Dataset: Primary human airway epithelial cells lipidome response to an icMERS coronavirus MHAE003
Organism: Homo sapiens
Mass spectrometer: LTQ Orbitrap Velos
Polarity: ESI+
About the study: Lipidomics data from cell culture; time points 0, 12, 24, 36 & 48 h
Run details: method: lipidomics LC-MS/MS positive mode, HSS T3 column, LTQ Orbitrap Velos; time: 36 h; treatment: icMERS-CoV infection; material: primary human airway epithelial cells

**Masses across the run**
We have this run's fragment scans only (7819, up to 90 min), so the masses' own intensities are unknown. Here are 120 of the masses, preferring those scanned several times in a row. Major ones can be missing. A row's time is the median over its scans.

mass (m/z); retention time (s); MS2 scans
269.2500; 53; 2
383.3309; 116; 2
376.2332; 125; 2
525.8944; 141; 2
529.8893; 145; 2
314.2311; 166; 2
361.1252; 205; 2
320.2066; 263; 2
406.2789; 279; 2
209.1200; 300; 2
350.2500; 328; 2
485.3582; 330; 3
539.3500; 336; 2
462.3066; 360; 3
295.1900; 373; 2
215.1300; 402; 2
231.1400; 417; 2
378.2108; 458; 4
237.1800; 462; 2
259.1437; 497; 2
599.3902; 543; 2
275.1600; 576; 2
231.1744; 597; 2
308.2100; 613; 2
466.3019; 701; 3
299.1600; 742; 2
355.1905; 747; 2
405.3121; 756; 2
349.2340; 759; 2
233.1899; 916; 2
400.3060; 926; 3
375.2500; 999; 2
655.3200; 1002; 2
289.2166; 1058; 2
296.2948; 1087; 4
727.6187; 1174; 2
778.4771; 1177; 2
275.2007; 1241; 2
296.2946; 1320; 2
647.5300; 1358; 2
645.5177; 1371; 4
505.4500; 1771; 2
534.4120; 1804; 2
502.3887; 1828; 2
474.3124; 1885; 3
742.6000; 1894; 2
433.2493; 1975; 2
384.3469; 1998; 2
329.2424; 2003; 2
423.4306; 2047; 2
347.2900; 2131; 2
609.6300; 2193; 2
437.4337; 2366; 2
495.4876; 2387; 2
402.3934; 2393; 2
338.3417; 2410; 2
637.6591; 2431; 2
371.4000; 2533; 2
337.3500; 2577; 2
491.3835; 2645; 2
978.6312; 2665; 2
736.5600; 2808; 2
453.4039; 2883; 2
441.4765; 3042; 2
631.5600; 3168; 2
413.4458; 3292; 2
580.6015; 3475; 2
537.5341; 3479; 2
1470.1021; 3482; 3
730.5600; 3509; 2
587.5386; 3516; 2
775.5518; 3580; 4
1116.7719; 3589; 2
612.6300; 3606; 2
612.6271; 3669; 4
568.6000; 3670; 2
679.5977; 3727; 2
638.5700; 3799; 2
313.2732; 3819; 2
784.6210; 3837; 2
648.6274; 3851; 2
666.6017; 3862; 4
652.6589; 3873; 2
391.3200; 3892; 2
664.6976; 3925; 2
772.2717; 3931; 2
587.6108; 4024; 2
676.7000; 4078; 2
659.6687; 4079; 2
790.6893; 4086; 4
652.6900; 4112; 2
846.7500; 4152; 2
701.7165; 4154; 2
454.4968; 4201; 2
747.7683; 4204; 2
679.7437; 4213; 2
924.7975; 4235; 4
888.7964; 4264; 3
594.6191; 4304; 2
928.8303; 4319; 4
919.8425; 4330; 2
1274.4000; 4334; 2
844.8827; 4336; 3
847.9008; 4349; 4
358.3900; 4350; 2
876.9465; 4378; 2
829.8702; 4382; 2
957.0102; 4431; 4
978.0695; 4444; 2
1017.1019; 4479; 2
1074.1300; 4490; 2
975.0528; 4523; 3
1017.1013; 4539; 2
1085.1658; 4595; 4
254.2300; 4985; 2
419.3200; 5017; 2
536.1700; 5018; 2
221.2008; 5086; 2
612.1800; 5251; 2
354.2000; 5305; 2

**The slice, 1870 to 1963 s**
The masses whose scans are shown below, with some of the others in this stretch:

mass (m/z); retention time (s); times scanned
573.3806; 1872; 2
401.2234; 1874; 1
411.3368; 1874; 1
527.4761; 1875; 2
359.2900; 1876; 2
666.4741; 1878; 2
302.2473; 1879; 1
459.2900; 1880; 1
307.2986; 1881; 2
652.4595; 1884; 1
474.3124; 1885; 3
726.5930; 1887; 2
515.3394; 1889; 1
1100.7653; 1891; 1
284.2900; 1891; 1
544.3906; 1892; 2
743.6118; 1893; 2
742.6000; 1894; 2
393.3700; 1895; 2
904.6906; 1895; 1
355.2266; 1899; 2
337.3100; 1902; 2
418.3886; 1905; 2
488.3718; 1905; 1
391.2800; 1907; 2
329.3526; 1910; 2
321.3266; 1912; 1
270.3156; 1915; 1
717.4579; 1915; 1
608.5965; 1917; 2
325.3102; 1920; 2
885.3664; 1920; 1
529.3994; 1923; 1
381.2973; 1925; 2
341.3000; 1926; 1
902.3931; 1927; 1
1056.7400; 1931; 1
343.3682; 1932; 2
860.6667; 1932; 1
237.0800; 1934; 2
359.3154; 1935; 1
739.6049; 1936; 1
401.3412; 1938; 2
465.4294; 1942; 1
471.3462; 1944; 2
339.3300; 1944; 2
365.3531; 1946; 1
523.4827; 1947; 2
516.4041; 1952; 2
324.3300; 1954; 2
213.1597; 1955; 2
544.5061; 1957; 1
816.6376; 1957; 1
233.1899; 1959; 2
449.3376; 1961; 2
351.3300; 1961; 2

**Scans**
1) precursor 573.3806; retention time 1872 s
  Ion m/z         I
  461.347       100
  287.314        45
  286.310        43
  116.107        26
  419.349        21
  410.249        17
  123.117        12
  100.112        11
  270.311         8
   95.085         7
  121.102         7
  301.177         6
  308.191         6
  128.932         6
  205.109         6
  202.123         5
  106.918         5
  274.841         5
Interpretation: Fragments with one fitting formula: 123.117 C9H15+, 121.102 C9H13+, 100.112 C6H14N+, 95.085 C7H11+. No confident formula. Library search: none.

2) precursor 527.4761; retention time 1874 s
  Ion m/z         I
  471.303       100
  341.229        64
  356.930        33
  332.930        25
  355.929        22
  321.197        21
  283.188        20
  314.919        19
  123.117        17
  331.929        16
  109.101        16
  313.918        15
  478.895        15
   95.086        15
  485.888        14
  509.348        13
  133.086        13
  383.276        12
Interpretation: Fragments with one fitting formula: 123.117 C9H15+, 109.101 C8H13+, 95.086 C7H11+. No confident formula. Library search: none.

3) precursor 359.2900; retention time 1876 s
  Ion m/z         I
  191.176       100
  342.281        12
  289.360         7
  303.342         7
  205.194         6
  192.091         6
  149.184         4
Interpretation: Candidate ion formulas, none certain: C19H39N2O4+ 0.23. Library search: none.

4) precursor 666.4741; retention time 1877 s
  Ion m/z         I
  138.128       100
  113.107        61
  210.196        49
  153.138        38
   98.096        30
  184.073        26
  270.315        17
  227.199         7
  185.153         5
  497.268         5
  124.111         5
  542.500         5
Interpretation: Fragments with one fitting formula: 153.138 C9H17N2+, 138.128 C9H16N+, 113.107 C6H13N2+, 98.096 C6H12N+. No confident formula. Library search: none.

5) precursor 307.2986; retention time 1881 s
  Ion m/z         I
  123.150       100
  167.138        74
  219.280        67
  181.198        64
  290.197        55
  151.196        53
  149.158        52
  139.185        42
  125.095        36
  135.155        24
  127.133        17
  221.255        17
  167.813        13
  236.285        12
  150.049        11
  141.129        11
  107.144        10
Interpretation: The ion is C21H39O+. This scan alone may not settle the call. Some main peaks are unassigned, so the spectrum may be mixed.

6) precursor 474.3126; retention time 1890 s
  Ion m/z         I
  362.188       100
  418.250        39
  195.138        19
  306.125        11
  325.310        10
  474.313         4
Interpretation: Neutral losses: C4H8 to 418.250. Candidate ion formulas, none certain: C28H45NO3P+ 0.17. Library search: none.

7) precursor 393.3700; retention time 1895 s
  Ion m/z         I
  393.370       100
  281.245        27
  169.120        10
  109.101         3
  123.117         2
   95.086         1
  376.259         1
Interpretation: Fragments with one fitting formula: 123.117 C9H15+, 109.101 C8H13+, 95.086 C7H11+. No confident formula. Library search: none.

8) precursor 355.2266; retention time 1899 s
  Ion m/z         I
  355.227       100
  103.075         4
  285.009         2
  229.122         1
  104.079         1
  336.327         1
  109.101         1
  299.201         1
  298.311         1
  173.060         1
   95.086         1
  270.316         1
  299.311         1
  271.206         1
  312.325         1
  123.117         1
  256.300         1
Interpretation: Best ion formula, uncertain: C23H31O3+. Estimated probability 0.51.
Peak assignments:
  95.086: C7H11+
  103.075: C5H11O2+
  109.101: C8H13+
  123.117: C9H15+
  173.060: C11H9O2+
  229.122: C15H17O2+
  271.206: C19H27O+ (loss of C4H4O2)
  299.201: C20H27O2+ (loss of C3H4O)
  355.227: C23H31O3+ precursor

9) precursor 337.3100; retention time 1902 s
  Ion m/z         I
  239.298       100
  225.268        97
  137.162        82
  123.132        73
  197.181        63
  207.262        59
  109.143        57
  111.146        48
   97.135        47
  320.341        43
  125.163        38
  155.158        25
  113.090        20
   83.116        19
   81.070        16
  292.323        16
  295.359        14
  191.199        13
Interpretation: The ion is C22H41O2+. This scan alone may not settle the call. Some main peaks are unassigned, so the spectrum may be mixed.

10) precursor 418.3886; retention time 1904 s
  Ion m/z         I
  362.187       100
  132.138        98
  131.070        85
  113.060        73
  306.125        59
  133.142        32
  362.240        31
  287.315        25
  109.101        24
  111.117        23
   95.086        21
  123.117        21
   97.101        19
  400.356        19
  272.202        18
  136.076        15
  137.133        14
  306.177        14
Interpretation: Fragments with one fitting formula: 137.133 C10H17+, 132.138 C7H18NO+, 123.117 C9H15+, 111.117 C8H15+, 109.101 C8H13+, 97.101 C7H13+, 95.086 C7H11+. No confident formula. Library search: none.

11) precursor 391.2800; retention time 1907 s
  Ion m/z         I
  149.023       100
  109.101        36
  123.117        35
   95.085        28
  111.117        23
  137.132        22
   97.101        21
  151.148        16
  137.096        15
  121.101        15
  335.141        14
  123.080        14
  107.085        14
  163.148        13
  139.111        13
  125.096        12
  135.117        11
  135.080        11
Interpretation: Fragments with one fitting formula: 163.148 C12H19+, 151.148 C11H19+, 137.132 C10H17+, 135.117 C10H15+, 123.117 C9H15+, 121.101 C9H13+, 111.117 C8H15+, 109.101 C8H13+, 107.085 C8H11+, 97.101 C7H13+, 95.085 C7H11+. No confident formula. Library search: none.

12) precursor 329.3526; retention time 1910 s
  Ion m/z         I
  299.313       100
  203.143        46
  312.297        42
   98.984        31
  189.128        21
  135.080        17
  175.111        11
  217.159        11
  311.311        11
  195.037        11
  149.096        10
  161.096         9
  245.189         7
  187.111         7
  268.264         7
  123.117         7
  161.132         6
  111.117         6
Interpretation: Fragments with one fitting formula: 123.117 C9H15+, 111.117 C8H15+. No confident formula. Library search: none.

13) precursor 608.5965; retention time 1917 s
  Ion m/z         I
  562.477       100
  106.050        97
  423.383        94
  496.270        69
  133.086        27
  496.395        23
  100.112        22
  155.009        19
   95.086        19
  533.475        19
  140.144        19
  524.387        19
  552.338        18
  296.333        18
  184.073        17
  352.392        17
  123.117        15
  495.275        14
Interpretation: Best ion formula, uncertain: C39H78NO3+. This scan alone may not settle the call.

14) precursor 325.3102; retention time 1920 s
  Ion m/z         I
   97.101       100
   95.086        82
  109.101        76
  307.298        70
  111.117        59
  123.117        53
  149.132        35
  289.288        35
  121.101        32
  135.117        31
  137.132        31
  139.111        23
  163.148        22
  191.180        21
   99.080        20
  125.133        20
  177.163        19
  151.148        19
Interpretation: C21H41O2+; most likely C21H40O2 as [M+H]+. No structure assigned. Estimated probability 0.92.
Peak assignments:
  95.086: C7H11+
  97.101: C7H13+
  99.080: C6H11O+
  109.101: C8H13+
  111.117: C8H15+
  121.101: C9H13+
  123.117: C9H15+
  125.133: C9H17+
  135.117: C10H15+
  137.132: C10H17+
  139.111: C9H15O+
  149.132: C11H17+
  151.148: C11H19+
  163.148: C12H19+
  177.163: C13H21+
  289.288: C21H37+ (loss of 2 H2O)
  307.298: C21H39O+ (loss of H2O)

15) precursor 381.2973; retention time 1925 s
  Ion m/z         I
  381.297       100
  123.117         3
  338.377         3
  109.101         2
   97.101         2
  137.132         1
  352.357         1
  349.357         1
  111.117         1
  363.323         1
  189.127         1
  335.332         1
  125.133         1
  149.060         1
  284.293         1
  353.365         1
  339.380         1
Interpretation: Best ion formula, uncertain: C21H42NaO4+. Estimated probability 0.78.
Peak assignments:
  97.101: C7H13+
  109.101: C8H13+
  111.117: C8H15+
  123.117: C9H15+
  125.133: C9H17+
  137.132: C10H17+
  381.297: C21H42NaO4+ precursor

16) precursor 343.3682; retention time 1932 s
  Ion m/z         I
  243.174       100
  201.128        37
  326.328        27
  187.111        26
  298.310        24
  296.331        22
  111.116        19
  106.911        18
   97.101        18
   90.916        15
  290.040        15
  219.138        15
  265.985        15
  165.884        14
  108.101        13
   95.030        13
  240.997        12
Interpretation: Neutral losses: C2H7N to 298.310. Fragments with one fitting formula: 111.116 C8H15+, 97.101 C7H13+. No confident formula. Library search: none.

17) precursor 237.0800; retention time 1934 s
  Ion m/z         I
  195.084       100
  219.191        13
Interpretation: The ion is C10H13N4OS+. This scan alone may not settle the call.

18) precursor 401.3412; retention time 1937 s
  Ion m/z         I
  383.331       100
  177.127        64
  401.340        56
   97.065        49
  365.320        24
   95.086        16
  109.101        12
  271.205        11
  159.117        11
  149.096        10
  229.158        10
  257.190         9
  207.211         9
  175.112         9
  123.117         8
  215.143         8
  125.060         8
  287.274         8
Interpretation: [M+H]+ of C27H44O2; best candidate, uncertain: 7-alpha-hydroxy-4-cholesten-3-one, CC(C)CCCC(C)C1CCC2C3C(O)CC4=CC(=O)CCC4(C)C3CCC12C. Estimated probability 0.52. Likely class: Steroids and steroid derivatives.
Peak assignments:
  95.086: C7H11+
  97.065: C6H9O+
  109.101: C8H13+
  123.117: C9H15+
  125.060: C7H9O2+
  149.096: C10H13O+
  159.117: C12H15+
  175.112: C12H15O+
  177.127: C12H17O+
  207.211: C15H27+
  215.143: C15H19O+
  229.158: C16H21O+
  257.190: C18H25O+
  271.205: C19H27O+
  287.274: C21H35+
  365.320: C27H41+ (loss of 2 H2O)
  383.331: C27H43O+ (loss of H2O)
  401.340: C27H45O2+ precursor
Candidates for C27H44O2 [M+H]+, with the chance of each:
  7-alpha-hydroxy-4-cholesten-3-one, CC(C)CCCC(C)C1CCC2C3C(O)CC4=CC(=O)CCC4(C)C3CCC12C 52%
  CC(C)CCCC(C)C1CC(O)C2C3CC=C4CC(=O)CCC4(C)C3CCC12C 7%
  CC(C)CCCC(C)C1CCC2C3CCC4=CC(=O)CCC4(C)C3C(O)CC12C 5%
  CC(C)CCCC(C)C1CCC2C3CC(O)C4=CC(=O)CCC4(C)C3CCC12C 5%
  alfacalcidol, C=C1C(=CC=C2CCCC3(C)C2CCC3C(C)CCCC(C)C)CC(O)CC1O 4%
  other 27%

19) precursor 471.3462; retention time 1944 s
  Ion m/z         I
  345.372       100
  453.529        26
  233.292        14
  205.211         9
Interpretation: The ion is C30H47O4+. This scan alone may not settle the call. Some main peaks are unassigned, so the spectrum may be mixed.

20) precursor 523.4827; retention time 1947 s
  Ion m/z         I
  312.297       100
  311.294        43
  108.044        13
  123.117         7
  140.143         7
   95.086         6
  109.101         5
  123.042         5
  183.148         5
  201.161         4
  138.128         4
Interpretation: Fragments with one fitting formula: 140.143 C9H18N+, 123.117 C9H15+, 109.101 C8H13+, 95.086 C7H11+. No confident formula. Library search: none.

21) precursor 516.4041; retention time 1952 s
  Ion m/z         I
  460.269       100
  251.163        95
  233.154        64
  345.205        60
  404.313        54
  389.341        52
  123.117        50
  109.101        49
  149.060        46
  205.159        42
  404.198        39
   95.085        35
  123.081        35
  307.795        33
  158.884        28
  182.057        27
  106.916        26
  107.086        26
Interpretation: Fragments with one fitting formula: 123.117 C9H15+, 109.101 C8H13+, 107.086 C8H11+, 95.085 C7H11+. No confident formula. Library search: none.

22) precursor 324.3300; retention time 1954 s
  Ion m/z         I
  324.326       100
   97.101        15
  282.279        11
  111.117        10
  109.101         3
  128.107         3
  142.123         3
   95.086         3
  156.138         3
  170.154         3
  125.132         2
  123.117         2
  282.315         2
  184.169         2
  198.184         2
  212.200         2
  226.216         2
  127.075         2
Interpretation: Fragments with one fitting formula: 123.117 C9H15+, 111.117 C8H15+, 109.101 C8H13+, 97.101 C7H13+, 95.086 C7H11+. No confident formula. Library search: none.

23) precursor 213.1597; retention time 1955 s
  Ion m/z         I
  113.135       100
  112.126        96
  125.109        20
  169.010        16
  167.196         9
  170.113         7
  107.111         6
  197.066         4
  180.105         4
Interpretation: C11H21N2O2+; most likely C11H20N2O2 as [M+H]+. No structure assigned. This scan alone may not settle the call. Estimated probability 0.84.
Peak assignments:
  125.109: C7H13N2+ (loss of C4H8O2)

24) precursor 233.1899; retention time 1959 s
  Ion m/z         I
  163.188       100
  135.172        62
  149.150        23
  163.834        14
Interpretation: The ion is C16H25O+. This scan alone may not settle the call. Some main peaks are unassigned, so the spectrum may be mixed.

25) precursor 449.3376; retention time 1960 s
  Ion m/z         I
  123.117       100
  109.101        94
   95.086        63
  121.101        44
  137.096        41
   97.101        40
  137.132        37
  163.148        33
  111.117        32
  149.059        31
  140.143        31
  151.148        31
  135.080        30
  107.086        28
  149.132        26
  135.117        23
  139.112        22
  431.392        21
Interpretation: Fragments with one fitting formula: 163.148 C12H19+, 151.148 C11H19+, 149.132 C11H17+, 140.143 C9H18N+, 137.132 C10H17+, 135.117 C10H15+, 123.117 C9H15+, 121.101 C9H13+, 111.117 C8H15+, 109.101 C8H13+, 107.086 C8H11+, 97.101 C7H13+, 95.086 C7H11+. Candidate ion formulas, none certain: C26H45N2O4+ 0.40. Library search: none.

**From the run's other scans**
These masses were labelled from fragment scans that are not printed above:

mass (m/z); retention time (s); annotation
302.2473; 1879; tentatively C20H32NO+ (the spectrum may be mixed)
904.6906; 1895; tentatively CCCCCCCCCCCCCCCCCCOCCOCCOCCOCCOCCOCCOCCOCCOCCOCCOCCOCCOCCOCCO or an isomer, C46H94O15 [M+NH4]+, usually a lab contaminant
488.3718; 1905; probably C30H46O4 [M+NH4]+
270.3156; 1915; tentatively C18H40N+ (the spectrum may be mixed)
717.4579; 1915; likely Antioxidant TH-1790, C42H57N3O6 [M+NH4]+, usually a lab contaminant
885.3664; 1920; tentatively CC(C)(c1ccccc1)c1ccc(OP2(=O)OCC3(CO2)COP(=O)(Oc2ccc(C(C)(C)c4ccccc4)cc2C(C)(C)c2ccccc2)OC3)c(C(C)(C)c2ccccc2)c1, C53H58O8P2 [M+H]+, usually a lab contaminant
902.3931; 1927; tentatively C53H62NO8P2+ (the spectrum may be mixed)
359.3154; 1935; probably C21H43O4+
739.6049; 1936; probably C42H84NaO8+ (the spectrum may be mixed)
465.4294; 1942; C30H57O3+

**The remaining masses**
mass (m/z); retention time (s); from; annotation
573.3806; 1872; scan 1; unlabelled
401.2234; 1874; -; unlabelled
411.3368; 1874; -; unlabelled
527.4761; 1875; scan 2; unlabelled
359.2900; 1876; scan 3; unlabelled
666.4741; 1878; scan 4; unlabelled
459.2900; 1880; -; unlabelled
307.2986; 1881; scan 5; probably C21H39O+ (the spectrum may be mixed)
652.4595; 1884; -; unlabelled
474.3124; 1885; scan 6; unlabelled
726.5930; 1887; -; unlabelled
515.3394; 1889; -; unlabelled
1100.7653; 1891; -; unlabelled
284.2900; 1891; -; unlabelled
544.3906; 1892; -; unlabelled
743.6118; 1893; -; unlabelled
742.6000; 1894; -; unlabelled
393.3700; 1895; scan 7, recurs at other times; unlabelled (perhaps background, or a peak's tail)
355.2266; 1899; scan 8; tentatively C23H31O3+
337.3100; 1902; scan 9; probably C22H41O2+ (the spectrum may be mixed)
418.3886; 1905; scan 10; unlabelled
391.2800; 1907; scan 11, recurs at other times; unlabelled (perhaps background, or a peak's tail)
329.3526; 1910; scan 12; unlabelled
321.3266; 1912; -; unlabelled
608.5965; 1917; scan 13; tentatively C39H78NO3+
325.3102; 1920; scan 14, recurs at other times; probably C21H40O2 [M+H]+ (perhaps background, or a peak's tail)
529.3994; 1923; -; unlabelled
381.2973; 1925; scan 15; tentatively C21H42NaO4+
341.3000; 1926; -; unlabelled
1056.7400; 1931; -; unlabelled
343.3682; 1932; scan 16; unlabelled
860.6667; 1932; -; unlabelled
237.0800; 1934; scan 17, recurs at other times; probably C10H13N4OS+ (perhaps background, or a peak's tail)
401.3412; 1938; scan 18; tentatively 7-alpha-hydroxy-4-cholesten-3-one, C27H44O2 [M+H]+
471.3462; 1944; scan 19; probably C30H47O4+ (the spectrum may be mixed)
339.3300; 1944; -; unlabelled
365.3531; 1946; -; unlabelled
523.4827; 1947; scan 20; unlabelled
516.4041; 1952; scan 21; unlabelled
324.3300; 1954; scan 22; unlabelled
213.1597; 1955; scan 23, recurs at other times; probably C11H20N2O2 [M+H]+ (perhaps background, or a peak's tail)
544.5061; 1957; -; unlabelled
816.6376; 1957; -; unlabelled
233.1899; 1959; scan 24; probably C16H25O+ (the spectrum may be mixed)
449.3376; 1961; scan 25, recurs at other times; unlabelled (perhaps background, or a peak's tail)
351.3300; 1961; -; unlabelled